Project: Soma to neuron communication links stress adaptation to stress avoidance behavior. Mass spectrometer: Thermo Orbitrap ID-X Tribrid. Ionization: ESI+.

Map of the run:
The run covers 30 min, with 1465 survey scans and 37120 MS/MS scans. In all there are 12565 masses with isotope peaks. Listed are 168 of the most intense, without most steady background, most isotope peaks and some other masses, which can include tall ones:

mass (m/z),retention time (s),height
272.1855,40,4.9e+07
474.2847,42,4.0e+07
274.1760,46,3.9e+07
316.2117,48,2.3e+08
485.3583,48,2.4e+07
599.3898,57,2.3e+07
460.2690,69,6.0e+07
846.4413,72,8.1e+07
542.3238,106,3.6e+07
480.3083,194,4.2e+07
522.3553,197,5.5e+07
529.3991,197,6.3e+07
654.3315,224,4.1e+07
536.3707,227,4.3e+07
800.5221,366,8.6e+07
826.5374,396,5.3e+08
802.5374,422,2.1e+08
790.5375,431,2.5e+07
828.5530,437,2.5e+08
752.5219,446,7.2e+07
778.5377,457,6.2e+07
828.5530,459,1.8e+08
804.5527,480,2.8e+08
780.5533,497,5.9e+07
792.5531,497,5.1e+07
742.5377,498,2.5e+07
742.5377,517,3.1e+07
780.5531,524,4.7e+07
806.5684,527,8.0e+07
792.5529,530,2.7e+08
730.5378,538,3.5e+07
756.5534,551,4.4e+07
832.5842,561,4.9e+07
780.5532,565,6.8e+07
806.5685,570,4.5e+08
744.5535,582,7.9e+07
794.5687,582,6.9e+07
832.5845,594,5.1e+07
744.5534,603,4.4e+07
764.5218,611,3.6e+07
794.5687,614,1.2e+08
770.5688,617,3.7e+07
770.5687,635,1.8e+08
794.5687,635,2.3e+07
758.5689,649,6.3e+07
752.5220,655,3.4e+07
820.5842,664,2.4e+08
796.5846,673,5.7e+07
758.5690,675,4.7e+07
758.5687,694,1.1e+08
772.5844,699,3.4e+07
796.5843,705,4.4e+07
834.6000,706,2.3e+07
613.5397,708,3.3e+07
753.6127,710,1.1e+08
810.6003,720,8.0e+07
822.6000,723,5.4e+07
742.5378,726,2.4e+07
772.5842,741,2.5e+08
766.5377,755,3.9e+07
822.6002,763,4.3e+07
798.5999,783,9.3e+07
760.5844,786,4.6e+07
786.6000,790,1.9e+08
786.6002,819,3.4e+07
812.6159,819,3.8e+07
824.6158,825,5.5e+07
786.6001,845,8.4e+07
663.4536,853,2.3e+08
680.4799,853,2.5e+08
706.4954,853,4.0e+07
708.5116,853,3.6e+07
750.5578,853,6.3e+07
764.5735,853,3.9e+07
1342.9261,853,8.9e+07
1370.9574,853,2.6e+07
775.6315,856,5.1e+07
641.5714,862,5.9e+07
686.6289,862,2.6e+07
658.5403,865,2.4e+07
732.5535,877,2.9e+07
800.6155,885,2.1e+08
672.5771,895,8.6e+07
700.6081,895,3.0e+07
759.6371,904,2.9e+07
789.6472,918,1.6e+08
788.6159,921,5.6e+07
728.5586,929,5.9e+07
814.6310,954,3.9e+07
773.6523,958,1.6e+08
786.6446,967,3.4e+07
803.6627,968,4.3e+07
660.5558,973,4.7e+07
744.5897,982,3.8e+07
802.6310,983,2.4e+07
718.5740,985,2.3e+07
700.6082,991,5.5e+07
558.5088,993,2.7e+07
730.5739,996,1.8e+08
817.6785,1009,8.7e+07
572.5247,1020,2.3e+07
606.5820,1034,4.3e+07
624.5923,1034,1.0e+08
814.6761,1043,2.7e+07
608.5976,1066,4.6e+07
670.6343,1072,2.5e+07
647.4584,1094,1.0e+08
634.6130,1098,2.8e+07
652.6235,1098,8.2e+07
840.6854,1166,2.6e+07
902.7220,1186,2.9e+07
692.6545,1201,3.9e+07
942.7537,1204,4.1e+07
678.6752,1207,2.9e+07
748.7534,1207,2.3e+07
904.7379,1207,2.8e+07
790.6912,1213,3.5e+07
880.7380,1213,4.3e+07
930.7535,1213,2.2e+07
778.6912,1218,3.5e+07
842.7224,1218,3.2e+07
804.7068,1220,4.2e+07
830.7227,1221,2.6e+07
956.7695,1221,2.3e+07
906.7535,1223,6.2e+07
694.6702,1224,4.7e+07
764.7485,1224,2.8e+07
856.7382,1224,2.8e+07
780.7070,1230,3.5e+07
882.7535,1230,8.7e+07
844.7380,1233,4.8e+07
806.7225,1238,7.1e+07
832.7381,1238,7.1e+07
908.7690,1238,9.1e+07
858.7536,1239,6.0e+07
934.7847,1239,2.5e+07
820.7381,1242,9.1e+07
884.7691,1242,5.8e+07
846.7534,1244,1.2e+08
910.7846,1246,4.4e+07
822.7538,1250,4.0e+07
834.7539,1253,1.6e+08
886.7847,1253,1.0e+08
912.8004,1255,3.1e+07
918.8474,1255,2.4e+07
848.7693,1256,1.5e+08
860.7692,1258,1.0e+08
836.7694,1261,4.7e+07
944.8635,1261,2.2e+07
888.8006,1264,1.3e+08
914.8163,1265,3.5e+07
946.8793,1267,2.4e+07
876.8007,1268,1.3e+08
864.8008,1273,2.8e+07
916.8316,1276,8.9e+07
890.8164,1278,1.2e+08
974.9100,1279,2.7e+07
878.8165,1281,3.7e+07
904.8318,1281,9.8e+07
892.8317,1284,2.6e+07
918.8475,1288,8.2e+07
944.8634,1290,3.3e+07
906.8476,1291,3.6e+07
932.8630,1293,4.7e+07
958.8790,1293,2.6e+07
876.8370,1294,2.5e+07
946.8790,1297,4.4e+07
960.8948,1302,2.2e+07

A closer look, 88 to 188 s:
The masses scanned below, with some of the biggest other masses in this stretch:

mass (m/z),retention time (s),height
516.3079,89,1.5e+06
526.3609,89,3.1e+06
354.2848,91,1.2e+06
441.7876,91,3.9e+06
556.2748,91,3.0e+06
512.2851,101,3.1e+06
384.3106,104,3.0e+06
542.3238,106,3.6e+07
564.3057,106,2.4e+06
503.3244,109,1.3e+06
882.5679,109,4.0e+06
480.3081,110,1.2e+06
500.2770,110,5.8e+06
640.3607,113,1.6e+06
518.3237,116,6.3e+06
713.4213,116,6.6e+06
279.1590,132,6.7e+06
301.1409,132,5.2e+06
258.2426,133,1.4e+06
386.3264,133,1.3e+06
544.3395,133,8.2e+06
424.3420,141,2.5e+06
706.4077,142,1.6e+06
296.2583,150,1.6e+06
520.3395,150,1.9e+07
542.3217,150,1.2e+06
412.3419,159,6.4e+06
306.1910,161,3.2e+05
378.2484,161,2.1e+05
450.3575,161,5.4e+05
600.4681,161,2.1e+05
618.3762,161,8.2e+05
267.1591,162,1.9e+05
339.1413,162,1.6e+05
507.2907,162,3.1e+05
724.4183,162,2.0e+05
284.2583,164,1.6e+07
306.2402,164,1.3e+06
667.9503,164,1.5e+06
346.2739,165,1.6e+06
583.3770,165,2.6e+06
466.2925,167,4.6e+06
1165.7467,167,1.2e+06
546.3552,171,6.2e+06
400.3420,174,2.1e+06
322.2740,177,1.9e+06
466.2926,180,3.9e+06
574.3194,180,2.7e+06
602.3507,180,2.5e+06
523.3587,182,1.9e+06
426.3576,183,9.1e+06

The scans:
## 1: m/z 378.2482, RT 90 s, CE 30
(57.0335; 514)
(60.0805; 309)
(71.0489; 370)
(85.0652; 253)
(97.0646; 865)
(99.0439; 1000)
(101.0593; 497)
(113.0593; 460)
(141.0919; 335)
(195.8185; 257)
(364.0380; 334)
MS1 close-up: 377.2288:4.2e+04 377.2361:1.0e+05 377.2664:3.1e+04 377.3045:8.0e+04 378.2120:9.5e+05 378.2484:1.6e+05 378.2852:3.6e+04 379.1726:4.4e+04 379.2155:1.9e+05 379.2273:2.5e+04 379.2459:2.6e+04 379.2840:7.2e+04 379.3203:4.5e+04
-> The ion is C18H36NO7+. (p = 0.99).
Fragment ions:
- 113.0593 = C6H9O2+
- 101.0593 = C5H9O2+
- 99.0439 = C5H7O2+
- 97.0646 = C6H9O+
- 85.0652 = C5H9O+
- 71.0489 = C4H7O+
- 57.0335 = C3H5O+

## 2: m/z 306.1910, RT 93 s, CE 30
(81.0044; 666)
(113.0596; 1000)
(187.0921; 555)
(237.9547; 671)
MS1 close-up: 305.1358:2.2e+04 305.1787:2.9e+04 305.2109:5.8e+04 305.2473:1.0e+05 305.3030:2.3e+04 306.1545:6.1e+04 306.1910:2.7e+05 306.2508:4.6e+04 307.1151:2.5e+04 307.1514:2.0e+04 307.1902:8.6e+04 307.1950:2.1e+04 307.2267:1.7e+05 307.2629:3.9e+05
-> Ion formula probably C14H28NO6+. This scan alone may not settle the call.

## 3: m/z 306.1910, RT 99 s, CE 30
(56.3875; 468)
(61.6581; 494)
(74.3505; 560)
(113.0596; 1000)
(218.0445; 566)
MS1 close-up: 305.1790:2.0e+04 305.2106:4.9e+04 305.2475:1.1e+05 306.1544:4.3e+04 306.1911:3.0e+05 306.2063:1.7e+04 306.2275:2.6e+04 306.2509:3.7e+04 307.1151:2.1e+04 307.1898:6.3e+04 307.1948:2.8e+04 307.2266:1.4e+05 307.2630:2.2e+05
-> Ion formula probably C14H28NO6+. This scan alone may not settle the call. Much of the strong signal is not assigned to this ion.

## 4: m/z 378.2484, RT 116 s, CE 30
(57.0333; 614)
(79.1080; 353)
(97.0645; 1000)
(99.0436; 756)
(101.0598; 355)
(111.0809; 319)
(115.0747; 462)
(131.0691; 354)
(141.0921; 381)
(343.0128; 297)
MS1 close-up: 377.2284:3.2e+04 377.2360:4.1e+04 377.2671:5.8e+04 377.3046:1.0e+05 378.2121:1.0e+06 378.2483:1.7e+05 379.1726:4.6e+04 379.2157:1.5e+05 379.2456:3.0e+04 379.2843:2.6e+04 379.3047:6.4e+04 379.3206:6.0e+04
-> The ion is C18H36NO7+. (p = 0.96).
Fragment ions:
- 131.0691 = C6H11O3+
- 115.0747 = C6H11O2+
- 111.0809 = C7H11O+
- 101.0598 = C5H9O2+
- 99.0436 = C5H7O2+
- 97.0645 = C6H9O+
- 57.0333 = C3H5O+

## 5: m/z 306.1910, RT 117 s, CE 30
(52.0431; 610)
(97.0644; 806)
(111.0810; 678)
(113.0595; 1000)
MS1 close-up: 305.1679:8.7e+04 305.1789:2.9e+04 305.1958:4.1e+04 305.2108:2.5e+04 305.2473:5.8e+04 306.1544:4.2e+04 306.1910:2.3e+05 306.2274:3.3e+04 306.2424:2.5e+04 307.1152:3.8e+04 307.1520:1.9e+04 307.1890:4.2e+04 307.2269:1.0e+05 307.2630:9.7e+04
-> Ion formula probably C14H28NO6+. (p = 0.88).
Fragment ions:
- 113.0595 = C6H9O2+
- 111.0810 = C7H11O+
- 97.0644 = C6H9O+

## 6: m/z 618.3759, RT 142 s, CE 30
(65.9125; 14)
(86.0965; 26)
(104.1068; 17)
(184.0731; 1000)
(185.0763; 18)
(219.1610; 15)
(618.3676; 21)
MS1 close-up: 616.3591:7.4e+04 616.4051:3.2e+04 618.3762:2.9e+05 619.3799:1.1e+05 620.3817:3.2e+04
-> Ion formula probably C31H57NO9P+.
Fragment ions:
- 184.0731 = C5H15NO4P+

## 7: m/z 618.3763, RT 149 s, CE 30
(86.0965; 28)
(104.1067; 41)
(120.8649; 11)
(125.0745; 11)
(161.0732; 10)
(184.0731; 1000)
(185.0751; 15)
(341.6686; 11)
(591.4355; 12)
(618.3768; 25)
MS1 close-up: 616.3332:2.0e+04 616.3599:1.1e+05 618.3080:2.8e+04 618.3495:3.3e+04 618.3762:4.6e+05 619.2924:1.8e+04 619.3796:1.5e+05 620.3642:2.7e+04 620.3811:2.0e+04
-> Ion formula probably C31H57NO9P+. (p = 0.62).
Fragment ions:
- 618.3768 = precursor
- 184.0731 = C5H15NO4P+
- 104.1067 = C5H14NO+

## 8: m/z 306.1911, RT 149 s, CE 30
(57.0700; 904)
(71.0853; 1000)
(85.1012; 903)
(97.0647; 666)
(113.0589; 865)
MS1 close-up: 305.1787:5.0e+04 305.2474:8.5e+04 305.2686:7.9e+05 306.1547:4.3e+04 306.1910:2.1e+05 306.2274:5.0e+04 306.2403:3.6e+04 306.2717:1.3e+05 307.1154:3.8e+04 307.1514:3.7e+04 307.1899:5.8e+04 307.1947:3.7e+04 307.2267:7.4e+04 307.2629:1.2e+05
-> The ion is C14H28NO6+. (p = 0.99).
Fragment ions:
- 113.0589 = C6H9O2+
- 97.0647 = C6H9O+
- 85.1012 = C6H13+
- 71.0853 = C5H11+
- 57.0700 = C4H9+

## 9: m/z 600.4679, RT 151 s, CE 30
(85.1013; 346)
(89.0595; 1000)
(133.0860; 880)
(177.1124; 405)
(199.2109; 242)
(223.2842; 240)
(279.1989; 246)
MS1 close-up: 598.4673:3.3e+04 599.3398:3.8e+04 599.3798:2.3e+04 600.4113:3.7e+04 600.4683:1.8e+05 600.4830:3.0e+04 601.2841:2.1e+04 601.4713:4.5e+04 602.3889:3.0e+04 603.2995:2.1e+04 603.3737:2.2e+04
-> [M+NH4]+ of C30H62O10; probably Polidocanol, CCCCCCCCCCCCOCCOCCOCCOCCOCCOCCOCCOCCOCCO or a near isomer. (p = 0.82).
Fragment ions:
- 177.1124 = C8H17O4+
- 133.0860 = C6H13O3+
- 89.0595 = C4H9O2+
- 85.1013 = C6H13+

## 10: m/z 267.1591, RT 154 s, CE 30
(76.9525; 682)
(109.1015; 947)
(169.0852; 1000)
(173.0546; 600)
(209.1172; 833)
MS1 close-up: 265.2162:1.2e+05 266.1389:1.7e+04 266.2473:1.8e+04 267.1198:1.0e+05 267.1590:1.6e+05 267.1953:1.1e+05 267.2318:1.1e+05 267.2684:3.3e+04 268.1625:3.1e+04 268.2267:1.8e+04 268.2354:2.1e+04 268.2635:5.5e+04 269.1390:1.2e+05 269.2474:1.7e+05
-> The ion is C15H23O4+. (p = 0.98).
Fragment ions:
- 209.1172 = C12H17O3+ loss of C3H6O
- 169.0852 = C9H13O3+ loss of C6H10O
- 109.1015 = C8H13+

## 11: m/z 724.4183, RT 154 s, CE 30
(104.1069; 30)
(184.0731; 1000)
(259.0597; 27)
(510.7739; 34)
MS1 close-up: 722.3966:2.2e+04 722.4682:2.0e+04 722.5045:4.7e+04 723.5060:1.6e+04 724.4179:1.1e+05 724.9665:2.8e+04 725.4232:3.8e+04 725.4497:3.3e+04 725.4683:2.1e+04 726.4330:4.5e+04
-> Likely the lipid PS 32:6 (C38H62NO10P, [M+H]+). (p = 0.82).
Fragment ions:
- 184.0731 = C5H15NO4P+

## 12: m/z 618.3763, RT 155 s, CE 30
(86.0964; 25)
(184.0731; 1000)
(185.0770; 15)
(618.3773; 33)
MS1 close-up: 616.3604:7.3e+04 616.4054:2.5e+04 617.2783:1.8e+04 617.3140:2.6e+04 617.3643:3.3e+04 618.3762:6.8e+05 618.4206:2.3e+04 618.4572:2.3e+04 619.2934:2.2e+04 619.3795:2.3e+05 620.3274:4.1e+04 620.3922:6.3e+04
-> Ion formula probably C31H57NO9P+.
Fragment ions:
- 618.3773 = precursor
- 184.0731 = C5H15NO4P+

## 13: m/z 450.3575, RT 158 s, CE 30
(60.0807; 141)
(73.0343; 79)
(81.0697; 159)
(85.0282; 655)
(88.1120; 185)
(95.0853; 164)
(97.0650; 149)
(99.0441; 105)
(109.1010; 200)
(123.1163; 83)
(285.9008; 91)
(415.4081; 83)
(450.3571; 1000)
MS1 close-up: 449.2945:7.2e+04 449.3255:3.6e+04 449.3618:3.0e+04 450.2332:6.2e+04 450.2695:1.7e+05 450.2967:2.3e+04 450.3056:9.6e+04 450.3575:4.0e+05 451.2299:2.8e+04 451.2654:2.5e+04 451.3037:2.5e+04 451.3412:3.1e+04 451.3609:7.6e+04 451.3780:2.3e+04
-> The ion is C27H48NO4+. (p = 1.00). Likely class: Fatty Acyls.
Fragment ions:
- 450.3571 = precursor
- 123.1163 = C9H15+
- 109.1010 = C8H13+
- 99.0441 = C5H7O2+
- 97.0650 = C6H9O+
- 95.0853 = C7H11+
- 88.1120 = C5H14N+
- 85.0282 = C4H5O2+
- 81.0697 = C6H9+
- 60.0807 = C3H10N+

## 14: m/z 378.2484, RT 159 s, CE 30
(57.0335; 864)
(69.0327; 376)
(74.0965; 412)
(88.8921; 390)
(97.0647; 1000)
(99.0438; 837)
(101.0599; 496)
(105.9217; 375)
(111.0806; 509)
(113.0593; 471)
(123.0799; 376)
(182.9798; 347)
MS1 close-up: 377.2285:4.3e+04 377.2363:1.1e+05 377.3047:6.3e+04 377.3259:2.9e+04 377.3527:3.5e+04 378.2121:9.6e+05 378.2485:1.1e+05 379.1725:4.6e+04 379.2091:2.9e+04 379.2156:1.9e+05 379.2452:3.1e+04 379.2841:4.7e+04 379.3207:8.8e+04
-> The ion is C18H36NO7+. (p = 0.96).
Fragment ions:
- 123.0799 = C8H11O+
- 113.0593 = C6H9O2+
- 111.0806 = C7H11O+
- 101.0599 = C5H9O2+
- 99.0438 = C5H7O2+
- 97.0647 = C6H9O+
- 74.0965 = C4H12N+
- 69.0327 = C4H5O+
- 57.0335 = C3H5O+

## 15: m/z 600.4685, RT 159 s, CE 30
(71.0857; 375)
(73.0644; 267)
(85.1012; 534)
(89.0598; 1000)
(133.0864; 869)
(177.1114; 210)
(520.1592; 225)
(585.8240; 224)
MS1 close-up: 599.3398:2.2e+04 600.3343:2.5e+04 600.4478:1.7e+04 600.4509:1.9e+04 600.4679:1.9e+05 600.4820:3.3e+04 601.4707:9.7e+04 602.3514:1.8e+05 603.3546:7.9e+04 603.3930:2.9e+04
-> [M+NH4]+ of C30H62O10; probably Polidocanol, CCCCCCCCCCCCOCCOCCOCCOCCOCCOCCOCCOCCOCCO or a near isomer. (p = 0.72).
Fragment ions:
- 177.1114 = C8H17O4+
- 133.0864 = C6H13O3+
- 89.0598 = C4H9O2+
- 85.1012 = C6H13+
- 73.0644 = C4H9O+
- 71.0857 = C5H11+

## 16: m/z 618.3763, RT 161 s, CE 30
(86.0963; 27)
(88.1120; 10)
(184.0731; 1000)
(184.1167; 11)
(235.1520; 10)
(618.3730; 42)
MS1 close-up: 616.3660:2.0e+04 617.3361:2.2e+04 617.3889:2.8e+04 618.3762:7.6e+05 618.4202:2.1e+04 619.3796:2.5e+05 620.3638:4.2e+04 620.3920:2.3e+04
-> Ion formula probably C31H57NO9P+. (p = 0.63).
Fragment ions:
- 618.3730 = precursor
- 184.0731 = C5H15NO4P+

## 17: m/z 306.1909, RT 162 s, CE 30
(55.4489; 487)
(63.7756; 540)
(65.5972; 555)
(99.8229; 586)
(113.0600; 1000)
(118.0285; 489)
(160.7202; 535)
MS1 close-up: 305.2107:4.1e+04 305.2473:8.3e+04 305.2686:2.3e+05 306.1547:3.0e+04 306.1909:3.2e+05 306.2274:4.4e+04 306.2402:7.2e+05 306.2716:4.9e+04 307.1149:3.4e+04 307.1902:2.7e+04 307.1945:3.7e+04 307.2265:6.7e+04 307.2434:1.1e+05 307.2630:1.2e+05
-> Ion formula probably C14H28NO6+. This scan alone may not settle the call. The spectrum may be mixed.

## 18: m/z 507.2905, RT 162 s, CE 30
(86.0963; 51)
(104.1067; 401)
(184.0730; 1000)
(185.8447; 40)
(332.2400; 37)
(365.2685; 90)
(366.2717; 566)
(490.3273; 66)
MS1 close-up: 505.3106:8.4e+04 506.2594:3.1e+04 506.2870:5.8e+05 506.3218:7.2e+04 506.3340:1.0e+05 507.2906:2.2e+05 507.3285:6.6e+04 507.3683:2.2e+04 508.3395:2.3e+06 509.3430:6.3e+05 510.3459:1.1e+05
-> Mass differences fit C2H8NO4P to 366.2717. Small ions: 104.1067 C5H14NO+, 86.0963 C5H12N+. Commonly read as 104.1067 (choline), though other structures fit. No confident formula. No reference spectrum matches.

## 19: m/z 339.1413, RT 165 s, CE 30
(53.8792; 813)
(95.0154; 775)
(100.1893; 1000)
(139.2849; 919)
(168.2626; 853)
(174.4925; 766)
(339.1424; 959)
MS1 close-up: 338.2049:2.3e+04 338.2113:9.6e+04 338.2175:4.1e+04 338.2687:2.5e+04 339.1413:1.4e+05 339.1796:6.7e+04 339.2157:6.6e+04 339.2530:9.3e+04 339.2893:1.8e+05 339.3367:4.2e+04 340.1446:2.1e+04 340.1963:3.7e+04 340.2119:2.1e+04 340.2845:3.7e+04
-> The ion is C15H24NaO7+. Another ion of the same compound would help confirm this. Much of the strong signal is not assigned to this ion. The spectrum may be mixed.

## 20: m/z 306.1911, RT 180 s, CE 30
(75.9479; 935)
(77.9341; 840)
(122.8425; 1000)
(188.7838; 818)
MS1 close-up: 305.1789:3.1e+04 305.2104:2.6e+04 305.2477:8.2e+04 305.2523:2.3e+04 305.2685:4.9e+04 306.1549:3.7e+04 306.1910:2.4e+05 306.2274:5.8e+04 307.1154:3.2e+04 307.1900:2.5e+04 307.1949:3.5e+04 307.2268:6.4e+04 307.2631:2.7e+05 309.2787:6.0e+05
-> Ion formula probably C14H28NO6+. This scan alone may not settle the call. Much of the strong signal is not assigned to this ion.

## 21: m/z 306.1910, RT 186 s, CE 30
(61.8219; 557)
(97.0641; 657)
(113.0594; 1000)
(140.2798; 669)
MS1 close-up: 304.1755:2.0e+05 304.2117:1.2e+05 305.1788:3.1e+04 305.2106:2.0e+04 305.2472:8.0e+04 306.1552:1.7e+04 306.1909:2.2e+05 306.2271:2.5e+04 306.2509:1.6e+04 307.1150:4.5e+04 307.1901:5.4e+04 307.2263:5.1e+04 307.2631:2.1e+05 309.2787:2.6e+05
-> The ion is C14H28NO6+. This scan alone may not settle the call. (p = 0.92).
Fragment ions:
- 113.0594 = C6H9O2+
- 97.0641 = C6H9O+

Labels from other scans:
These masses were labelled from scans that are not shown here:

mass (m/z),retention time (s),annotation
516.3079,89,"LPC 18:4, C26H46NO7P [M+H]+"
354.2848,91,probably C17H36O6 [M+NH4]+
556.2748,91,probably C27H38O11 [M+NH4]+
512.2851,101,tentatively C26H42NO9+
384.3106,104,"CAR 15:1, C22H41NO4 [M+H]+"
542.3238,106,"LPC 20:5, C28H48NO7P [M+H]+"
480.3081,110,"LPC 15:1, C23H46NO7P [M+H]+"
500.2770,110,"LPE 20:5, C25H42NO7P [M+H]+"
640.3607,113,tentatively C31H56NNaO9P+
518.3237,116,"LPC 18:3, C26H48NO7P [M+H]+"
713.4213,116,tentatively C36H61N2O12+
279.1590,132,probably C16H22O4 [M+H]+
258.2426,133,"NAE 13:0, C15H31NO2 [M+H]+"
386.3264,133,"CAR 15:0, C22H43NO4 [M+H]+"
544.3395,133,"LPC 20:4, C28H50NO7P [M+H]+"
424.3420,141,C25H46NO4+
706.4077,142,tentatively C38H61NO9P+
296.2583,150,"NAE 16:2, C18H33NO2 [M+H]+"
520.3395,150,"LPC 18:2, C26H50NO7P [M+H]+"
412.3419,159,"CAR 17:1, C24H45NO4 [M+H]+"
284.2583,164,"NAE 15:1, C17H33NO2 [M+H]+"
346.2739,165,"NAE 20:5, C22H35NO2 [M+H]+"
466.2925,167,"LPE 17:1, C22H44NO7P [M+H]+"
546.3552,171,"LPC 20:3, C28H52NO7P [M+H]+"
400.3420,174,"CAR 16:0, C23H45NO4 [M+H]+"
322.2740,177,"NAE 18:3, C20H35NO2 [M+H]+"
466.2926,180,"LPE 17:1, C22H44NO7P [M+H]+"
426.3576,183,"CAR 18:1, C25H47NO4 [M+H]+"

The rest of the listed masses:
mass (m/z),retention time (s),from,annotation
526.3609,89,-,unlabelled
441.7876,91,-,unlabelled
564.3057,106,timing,probably [M+Na]+ of the molecule that gives 542.3238 (LPC 20:5)
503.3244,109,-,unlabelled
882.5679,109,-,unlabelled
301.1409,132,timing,probably [M+Na]+ of the molecule that gives 279.1590 (C16H22O4)
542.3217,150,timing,probably [M+Na]+ of the molecule that gives 520.3395 (LPC 18:2)
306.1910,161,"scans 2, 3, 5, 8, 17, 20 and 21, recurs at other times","tentatively C14H28NO6+ (perhaps background, or a peak's tail)"
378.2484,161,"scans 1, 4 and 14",C18H36NO7+
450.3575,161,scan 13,C27H48NO4+
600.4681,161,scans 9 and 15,"likely Polidocanol or an isomer, C30H62O10 [M+NH4]+, usually a lab contaminant"
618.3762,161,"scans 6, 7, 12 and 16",tentatively C31H57NO9P+
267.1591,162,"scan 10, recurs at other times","C15H23O4+ (perhaps background, or a peak's tail)"
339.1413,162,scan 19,probably C15H24NaO7+ (the spectrum may be mixed)
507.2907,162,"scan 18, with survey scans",probably an isotope peak of 506.2871
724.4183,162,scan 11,"likely PS 32:6, C38H62NO10P [M+H]+"
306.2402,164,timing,probably [M+Na]+ of the molecule that gives 284.2583 (NAE 15:1)
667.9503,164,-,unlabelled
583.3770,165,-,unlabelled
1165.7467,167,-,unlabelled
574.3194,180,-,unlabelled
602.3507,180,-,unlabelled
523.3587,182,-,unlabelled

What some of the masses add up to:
- At 106 s, 2 masses probably come from one molecule, LPC 20:5 (C28H48NO7P): 542.3238 [M+H]+ and 564.3057 [M+Na]+.
- At 132 s, 2 masses probably come from one molecule, C16H22O4: 279.1590 [M+H]+ and 301.1409 [M+Na]+.
- At 150 s, 2 masses probably come from one molecule, LPC 18:2 (C26H50NO7P): 520.3395 [M+H]+ and 542.3217 [M+Na]+.
- At 164 s, 2 masses probably come from one molecule, NAE 15:1 (C17H33NO2): 284.2583 [M+H]+ and 306.2402 [M+Na]+.